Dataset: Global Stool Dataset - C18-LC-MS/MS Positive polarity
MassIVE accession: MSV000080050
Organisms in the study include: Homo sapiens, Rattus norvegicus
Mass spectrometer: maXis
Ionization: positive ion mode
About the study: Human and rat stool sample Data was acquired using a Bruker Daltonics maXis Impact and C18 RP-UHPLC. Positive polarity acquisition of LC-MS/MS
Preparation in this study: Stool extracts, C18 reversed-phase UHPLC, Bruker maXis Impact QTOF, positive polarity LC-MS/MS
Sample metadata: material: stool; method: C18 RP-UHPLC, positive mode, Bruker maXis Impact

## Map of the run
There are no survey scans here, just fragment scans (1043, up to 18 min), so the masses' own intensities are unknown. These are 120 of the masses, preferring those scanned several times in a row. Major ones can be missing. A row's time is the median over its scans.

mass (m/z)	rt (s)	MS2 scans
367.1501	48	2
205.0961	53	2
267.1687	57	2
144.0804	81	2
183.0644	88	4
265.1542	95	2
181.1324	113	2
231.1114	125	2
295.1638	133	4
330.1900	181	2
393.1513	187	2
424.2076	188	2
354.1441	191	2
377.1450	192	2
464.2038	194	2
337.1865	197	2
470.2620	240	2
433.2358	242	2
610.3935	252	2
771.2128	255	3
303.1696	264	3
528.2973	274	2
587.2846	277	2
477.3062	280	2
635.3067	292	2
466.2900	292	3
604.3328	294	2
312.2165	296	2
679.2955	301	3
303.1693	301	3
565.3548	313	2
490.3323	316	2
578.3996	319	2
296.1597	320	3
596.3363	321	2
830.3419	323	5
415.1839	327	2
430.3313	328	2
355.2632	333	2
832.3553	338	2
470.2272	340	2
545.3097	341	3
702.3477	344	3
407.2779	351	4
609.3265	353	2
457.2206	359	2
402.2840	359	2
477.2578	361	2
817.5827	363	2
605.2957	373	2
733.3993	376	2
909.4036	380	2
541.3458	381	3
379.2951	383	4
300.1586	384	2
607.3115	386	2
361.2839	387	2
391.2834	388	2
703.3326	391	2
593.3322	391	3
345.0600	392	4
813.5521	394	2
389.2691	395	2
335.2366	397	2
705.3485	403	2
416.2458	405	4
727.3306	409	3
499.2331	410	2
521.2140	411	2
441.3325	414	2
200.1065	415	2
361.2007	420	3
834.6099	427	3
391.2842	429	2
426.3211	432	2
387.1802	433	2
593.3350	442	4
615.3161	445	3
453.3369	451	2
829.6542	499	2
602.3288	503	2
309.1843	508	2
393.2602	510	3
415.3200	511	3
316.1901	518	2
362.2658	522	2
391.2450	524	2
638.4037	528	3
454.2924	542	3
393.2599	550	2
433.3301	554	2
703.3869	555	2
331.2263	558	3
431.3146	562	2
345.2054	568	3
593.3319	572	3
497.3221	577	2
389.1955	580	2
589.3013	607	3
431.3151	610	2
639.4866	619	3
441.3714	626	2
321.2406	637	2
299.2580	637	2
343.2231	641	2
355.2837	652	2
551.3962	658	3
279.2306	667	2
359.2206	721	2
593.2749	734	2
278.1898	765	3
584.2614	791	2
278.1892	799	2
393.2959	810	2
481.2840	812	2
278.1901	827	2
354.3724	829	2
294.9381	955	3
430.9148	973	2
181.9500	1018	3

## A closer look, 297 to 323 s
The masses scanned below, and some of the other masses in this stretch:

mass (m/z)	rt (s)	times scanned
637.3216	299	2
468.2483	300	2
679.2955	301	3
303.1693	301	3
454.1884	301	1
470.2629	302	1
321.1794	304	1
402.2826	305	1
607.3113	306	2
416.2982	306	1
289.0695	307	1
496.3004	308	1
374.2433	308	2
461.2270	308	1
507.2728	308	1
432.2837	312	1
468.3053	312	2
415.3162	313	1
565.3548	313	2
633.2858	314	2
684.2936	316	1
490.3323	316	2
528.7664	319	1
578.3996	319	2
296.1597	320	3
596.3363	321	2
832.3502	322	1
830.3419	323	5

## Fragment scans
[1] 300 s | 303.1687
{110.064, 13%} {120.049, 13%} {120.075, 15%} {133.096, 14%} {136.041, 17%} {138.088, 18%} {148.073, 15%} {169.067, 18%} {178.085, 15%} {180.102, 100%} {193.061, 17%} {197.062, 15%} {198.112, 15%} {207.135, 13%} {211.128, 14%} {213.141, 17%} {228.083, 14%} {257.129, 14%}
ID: Best ion formula, uncertain: C17H23N2O3+. This scan alone may not settle the call. Much of the strong signal is not assigned to this ion.

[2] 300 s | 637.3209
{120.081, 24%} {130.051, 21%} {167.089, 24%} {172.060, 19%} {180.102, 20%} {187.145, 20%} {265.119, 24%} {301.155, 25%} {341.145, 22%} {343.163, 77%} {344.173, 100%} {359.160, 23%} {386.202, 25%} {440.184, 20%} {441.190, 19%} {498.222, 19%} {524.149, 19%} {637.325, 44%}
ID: Small ions: 120.081 C8H10N+. Often a marker: 120.081 (phenylalanine immonium); isomers are possible.

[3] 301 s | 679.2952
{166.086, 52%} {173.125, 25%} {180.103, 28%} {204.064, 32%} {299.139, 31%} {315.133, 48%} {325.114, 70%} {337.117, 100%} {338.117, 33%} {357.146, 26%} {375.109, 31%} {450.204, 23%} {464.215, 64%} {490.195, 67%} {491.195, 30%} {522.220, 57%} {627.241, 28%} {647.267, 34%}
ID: Tentatively Hv-NCC-1, COC(=O)C1C(=O)c2c([nH]c(Cc3[nH]c(C=O)c(C)c3CCO)c2C)C1c1[nH]c(CC2NC(=O)C(C(O)CO)=C2C)c(C)c1CCC(=O)O (C35H42N4O10, [M+H]+). Class: Tetrapyrroles and derivatives.
Ranked candidates for C35H42N4O10 [M+H]+: Hv-NCC-1, COC(=O)C1C(=O)c2c([nH]c(Cc3[nH]c(C=O)c(C)c3CCO)c2C)C1c1[nH]c(CC2NC(=O)C(C(O)CO)=C2C)c(C)c1CCC(=O)O, p=0.62 | not listed, p=0.38
Peak assignments: m/z 647.267 C34H39N4O9+ (loss of CH4O) | m/z 627.241 C34H35N4O8+ | m/z 522.220 C28H32N3O7+ | m/z 491.195 C28H29NO7+• | m/z 490.195 C27H28N3O6+ | m/z 464.215 C26H30N3O5+ | m/z 375.109 C20H15N4O4+ | m/z 337.117 C19H17N2O4+ | m/z 315.133 C17H19N2O4+ | m/z 299.139 C17H19N2O3+ | m/z 204.064 C11H10NO3+ | m/z 166.086 C9H12NO2+

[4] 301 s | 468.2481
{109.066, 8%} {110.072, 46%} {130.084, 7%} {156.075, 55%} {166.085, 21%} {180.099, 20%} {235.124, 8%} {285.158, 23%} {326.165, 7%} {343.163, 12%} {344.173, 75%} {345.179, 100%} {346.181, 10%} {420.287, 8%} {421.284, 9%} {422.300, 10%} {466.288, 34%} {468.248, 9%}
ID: Best ion formula, uncertain: C26H34N3O5+. May be an in-source fragment.
Peak assignments: m/z 468.248 C26H34N3O5+ (precursor) | m/z 345.179 C19H25N2O4+ | m/z 344.173 C19H24N2O4+• | m/z 343.163 C19H23N2O4+ | m/z 285.158 C17H21N2O2+ | m/z 166.085 C9H12NO2+ | m/z 156.075 C6H10N3O2+ | m/z 110.072 C5H8N3+

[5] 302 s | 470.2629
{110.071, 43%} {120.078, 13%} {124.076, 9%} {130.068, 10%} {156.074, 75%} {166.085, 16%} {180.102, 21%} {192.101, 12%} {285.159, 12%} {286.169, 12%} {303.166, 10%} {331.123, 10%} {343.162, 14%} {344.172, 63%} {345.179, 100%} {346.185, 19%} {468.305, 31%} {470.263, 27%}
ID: Small ions: 124.076 C7H10NO+.

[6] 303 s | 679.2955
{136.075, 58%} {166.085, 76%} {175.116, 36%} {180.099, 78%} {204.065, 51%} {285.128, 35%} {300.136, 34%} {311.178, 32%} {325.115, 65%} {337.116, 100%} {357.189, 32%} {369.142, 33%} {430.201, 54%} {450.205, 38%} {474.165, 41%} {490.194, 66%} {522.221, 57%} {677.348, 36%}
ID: Best ion formula, uncertain: C35H43N4O10+.
Ranked candidates for C35H42N4O10 [M+H]+: Hv-NCC-1, COC(=O)C1C(=O)c2c([nH]c(Cc3[nH]c(C=O)c(C)c3CCO)c2C)C1c1[nH]c(CC2NC(=O)C(C(O)CO)=C2C)c(C)c1CCC(=O)O, p=0.39 | not listed, p=0.61
Peak assignments: m/z 522.221 C28H32N3O7+ | m/z 490.194 C27H28N3O6+ | m/z 474.165 C26H24N3O6+ | m/z 430.201 C27H28NO4+ | m/z 337.116 C19H17N2O4+ | m/z 325.115 C18H17N2O4+ | m/z 204.065 C11H10NO3+ | m/z 166.085 C9H12NO2+ | m/z 136.075 C8H10NO+

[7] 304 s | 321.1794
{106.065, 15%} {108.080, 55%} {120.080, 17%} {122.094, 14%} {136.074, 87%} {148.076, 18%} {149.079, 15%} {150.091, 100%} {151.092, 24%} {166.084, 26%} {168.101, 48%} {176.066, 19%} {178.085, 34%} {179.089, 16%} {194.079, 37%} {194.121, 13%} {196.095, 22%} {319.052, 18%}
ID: Best ion formula, uncertain: C17H25N2O4+. This scan alone may not settle the call.
Peak assignments: m/z 196.095 C10H14NO3+ | m/z 194.079 C10H12NO3+ | m/z 178.085 C10H12NO2+ | m/z 168.101 C9H14NO2+ | m/z 150.091 C9H12NO+ | m/z 148.076 C9H10NO+ | m/z 136.074 C8H10NO+ | m/z 120.080 C8H10N+ | m/z 108.080 C7H10N+ | m/z 106.065 C7H8N+

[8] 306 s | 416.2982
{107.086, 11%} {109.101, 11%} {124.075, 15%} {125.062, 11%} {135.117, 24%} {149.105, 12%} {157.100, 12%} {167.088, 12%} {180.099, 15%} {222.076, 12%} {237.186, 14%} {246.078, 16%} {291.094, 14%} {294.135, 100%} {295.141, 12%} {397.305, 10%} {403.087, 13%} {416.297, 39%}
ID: Small ions: 157.100 C12H13+, 135.117 C10H15+, 109.101 C8H13+, 107.086 C8H11+.

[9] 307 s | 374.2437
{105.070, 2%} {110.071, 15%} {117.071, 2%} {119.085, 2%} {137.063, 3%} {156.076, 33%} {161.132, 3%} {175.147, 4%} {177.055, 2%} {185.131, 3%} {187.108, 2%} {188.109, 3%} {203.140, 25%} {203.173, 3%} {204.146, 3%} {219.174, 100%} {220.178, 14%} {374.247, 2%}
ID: Ion C21H32N3O3+, likely [M+H]+ of C21H31N3O3; structure open. Class: Carboxylic acids and derivatives.
Ranked candidates for C21H31N3O3 [M+H]+: CC(C)(C)c1cc(CNC(Cc2cnc[nH]2)C(=O)O)cc(C(C)(C)C)c1O (in silico), p=0.20 | not listed, p=0.80
Peak assignments: m/z 219.174 C15H23O+ | m/z 203.140 C12H17N3+• | m/z 175.147 C13H19+ | m/z 156.076 C6H10N3O2+ | m/z 110.071 C5H8N3+

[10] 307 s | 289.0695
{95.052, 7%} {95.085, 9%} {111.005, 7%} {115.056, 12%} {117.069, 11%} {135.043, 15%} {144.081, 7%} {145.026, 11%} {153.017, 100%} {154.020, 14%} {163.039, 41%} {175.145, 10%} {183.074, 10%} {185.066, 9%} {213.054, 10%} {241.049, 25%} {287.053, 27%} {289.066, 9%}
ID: The ion is C15H13O6+.
Ranked candidates for C15H12O6 [M+H]+: Eriodictyol, O=C1CC(c2ccc(O)c(O)c2)Oc2cc(O)cc(O)c21, p=0.16 | O=C1CC(c2ccc(O)c(O)c2)Oc2ccc(O)c(O)c21, p=0.06 | steppogenin, O=C1CC(c2ccc(O)cc2O)Oc2cc(O)cc(O)c21, p=0.04 | not listed, p=0.74
Peak assignments: m/z 289.066 C15H13O6+ (precursor) | m/z 241.049 C14H9O4+ (loss of CH4O2) | m/z 213.054 C13H9O3+ (loss of C2H4O3) | m/z 163.039 C9H7O3+ | m/z 153.017 C7H5O4+ | m/z 135.043 C8H7O2+ | m/z 117.069 C9H9+

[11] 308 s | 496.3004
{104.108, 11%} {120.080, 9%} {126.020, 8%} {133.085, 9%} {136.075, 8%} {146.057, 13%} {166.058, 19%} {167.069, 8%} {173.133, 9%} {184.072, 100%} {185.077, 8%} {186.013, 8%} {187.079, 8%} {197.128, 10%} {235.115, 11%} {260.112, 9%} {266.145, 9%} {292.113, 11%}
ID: A weak lead: PC 15:0, C23H46NO8P, [M+H]+. This scan alone may not settle the call.
Peak assignments: m/z 292.113 C8H23NO8P+ | m/z 197.128 C8H22O3P+ | m/z 184.072 C5H15NO4P+ | m/z 167.069 C9H11O3+ | m/z 136.075 C8H10NO+ | m/z 133.085 C6H13O3+ | m/z 120.080 C8H10N+ | m/z 104.108 C5H14NO+

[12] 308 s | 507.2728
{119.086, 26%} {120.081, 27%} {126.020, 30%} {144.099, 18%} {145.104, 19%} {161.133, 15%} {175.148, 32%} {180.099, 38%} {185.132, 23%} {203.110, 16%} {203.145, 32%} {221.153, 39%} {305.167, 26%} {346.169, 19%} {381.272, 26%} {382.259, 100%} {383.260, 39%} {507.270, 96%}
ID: Small ions: 120.081 C8H10N+, 119.086 C9H11+. Often a marker: 120.081 (phenylalanine immonium); isomers are possible.

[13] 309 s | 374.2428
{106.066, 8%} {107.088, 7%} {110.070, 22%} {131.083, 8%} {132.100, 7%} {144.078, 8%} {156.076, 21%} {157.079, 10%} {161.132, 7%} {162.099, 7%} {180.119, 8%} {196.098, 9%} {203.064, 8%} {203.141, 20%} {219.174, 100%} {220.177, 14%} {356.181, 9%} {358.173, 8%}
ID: Ion C21H32N3O3+, likely [M+H]+ of C21H31N3O3; structure open. Class: Carboxylic acids and derivatives. This scan alone may not settle the call.
Ranked candidates for C21H31N3O3 [M+H]+: CC(C)(C)c1cc(CNC(Cc2cnc[nH]2)C(=O)O)cc(C(C)(C)C)c1O (in silico), p=0.18 | not listed, p=0.82
Peak assignments: m/z 219.174 C15H23O+ | m/z 203.141 C12H17N3+• | m/z 161.132 C12H17+ | m/z 156.076 C6H10N3O2+ | m/z 132.100 C6H14NO2+ | m/z 110.070 C5H8N3+ | m/z 106.066 C7H8N+

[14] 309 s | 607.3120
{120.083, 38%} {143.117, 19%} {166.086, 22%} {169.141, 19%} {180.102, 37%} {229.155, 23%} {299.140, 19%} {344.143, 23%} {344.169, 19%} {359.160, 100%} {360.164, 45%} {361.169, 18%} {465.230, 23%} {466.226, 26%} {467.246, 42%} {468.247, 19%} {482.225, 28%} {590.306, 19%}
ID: Best ion formula, uncertain: C33H43N4O7+. This scan alone may not settle the call.
Peak assignments: m/z 590.306 C33H42N4O6+• | m/z 482.225 C26H32N3O6+ | m/z 467.246 C22H35N4O7+ | m/z 466.226 C30H30N2O3+• | m/z 465.230 C22H33N4O7+ | m/z 344.169 C16H26NO7+ | m/z 344.143 C14H22N3O7+ | m/z 229.155 C14H19N3+• | m/z 180.102 C10H14NO2+ | m/z 166.086 C9H12NO2+ | m/z 143.117 C7H15N2O+

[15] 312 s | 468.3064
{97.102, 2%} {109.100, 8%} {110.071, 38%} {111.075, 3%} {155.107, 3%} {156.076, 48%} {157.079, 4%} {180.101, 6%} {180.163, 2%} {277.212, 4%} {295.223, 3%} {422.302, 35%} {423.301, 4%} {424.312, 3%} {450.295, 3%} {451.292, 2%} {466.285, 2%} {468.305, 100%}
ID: Ion C24H42N3O6+, likely [M+H]+ of C24H41N3O6; structure open.
Peak assignments: m/z 468.305 C24H42N3O6+ (precursor) | m/z 450.295 C24H40N3O5+ (loss of H2O) | m/z 424.312 C23H42N3O4+ (loss of CO2) | m/z 422.302 C23H40N3O4+ (loss of CH2O2) | m/z 295.223 C13H31N2O5+ | m/z 277.212 C13H29N2O4+ | m/z 180.101 C10H14NO2+ | m/z 156.076 C6H10N3O2+ | m/z 155.107 C9H15O2+ | m/z 110.071 C5H8N3+ | m/z 109.100 C8H13+ | m/z 97.102 C7H13+

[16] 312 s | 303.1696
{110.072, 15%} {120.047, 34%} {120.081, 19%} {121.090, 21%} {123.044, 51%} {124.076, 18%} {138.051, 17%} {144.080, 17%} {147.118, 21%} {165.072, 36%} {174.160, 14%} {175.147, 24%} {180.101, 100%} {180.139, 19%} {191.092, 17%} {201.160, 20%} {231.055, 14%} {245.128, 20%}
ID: Best ion formula, uncertain: C17H23N2O3+. This scan alone may not settle the call.

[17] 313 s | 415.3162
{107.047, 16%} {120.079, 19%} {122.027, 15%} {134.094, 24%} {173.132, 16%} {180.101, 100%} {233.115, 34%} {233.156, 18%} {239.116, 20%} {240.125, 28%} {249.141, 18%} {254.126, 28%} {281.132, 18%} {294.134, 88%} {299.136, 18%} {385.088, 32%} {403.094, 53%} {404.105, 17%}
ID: Small ions: 173.132 C13H17+.

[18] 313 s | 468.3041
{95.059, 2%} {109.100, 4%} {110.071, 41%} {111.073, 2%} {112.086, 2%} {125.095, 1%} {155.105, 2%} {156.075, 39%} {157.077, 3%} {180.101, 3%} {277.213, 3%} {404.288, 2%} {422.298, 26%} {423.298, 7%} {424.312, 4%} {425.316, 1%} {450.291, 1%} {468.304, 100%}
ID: Ion C24H42N3O6+, likely [M+H]+ of C24H41N3O6; structure open.
Peak assignments: m/z 468.304 C24H42N3O6+ (precursor) | m/z 424.312 C23H42N3O4+ (loss of CO2) | m/z 422.298 C23H40N3O4+ (loss of CH2O2) | m/z 277.213 C13H29N2O4+ | m/z 180.101 C10H14NO2+ | m/z 156.075 C6H10N3O2+ | m/z 155.105 C9H15O2+ | m/z 112.086 C5H10N3+ | m/z 110.071 C5H8N3+ | m/z 109.100 C8H13+

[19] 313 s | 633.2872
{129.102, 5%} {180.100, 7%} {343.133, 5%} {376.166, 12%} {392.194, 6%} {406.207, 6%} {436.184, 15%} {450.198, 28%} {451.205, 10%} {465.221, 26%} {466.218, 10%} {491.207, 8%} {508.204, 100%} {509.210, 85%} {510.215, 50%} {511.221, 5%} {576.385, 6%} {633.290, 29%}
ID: Best ion formula, uncertain: C34H41N4O8+.
Peak assignments: m/z 633.290 C34H41N4O8+ (precursor) | m/z 511.221 C31H31N2O5+ | m/z 510.215 C31H30N2O5+• | m/z 508.204 C27H30N3O7+ | m/z 465.221 C23H33N2O8+ | m/z 451.205 C22H31N2O8+ | m/z 436.184 C24H26N3O5+ | m/z 392.194 C23H26N3O3+ | m/z 129.102 C6H13N2O+

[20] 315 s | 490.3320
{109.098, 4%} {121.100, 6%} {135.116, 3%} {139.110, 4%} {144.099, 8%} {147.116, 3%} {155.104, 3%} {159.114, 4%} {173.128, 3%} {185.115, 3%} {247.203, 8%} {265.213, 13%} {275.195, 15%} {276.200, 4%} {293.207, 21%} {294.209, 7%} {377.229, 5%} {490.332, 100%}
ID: Small ions: 147.116 C11H15+, 135.116 C10H15+, 121.100 C9H13+.

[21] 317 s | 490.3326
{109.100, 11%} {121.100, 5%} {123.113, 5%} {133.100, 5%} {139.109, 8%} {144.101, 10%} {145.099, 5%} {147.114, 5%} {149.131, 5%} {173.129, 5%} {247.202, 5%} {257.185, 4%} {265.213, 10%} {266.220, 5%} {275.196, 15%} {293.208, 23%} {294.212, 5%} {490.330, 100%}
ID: Small ions: 133.100 C10H13+, 121.100 C9H13+.

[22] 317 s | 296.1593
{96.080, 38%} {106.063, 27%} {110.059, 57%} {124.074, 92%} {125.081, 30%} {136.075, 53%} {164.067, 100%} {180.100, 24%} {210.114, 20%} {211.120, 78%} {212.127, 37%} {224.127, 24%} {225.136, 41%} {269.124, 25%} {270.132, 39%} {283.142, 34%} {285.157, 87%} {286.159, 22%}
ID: Best ion formula, uncertain: C14H22N3O4+. The call may need more than this one scan.

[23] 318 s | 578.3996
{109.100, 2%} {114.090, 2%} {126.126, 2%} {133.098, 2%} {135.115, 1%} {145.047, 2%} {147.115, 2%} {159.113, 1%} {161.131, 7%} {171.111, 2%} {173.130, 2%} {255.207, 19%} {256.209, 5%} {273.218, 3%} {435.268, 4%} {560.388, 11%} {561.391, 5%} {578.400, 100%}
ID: Mass differences fit H2O to 560.388. Small ions: 126.126 C8H16N+, 109.100 C8H13+.

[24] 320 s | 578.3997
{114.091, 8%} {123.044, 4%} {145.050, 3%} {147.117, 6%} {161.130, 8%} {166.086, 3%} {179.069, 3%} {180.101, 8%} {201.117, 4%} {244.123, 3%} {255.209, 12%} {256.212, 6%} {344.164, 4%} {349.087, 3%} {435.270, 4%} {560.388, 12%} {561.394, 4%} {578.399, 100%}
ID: Best ion formula, uncertain: C33H56NO7+. This scan alone may not settle the call.

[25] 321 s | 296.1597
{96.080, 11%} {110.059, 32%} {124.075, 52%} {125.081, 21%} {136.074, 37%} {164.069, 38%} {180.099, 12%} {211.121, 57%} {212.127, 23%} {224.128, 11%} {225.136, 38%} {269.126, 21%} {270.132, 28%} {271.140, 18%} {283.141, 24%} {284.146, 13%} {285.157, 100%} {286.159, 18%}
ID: Small ions: 96.080 C6H10N+.

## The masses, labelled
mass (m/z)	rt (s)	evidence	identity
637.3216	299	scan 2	not assigned
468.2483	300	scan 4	tentatively C26H34N3O5+
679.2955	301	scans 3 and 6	tentatively Hv-NCC-1, C35H42N4O10 [M+H]+
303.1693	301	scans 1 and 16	tentatively C17H23N2O3+ (the spectrum may be mixed)
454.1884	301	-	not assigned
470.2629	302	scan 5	not assigned
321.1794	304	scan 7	tentatively C17H25N2O4+
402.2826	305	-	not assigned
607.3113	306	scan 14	tentatively C33H43N4O7+
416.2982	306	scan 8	not assigned
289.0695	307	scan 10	C15H13O6+
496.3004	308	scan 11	tentatively PC 15:0, C23H46NO8P [M+H]+
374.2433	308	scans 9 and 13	probably C21H31N3O3 [M+H]+
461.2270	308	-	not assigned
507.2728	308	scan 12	not assigned
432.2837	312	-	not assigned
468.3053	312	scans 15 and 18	probably C24H41N3O6 [M+H]+
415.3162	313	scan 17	not assigned
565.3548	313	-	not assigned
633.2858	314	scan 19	tentatively C34H41N4O8+
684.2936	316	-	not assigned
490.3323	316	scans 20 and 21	not assigned
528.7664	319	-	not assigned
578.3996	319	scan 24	tentatively C33H56NO7+
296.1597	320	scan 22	tentatively C14H22N3O4+
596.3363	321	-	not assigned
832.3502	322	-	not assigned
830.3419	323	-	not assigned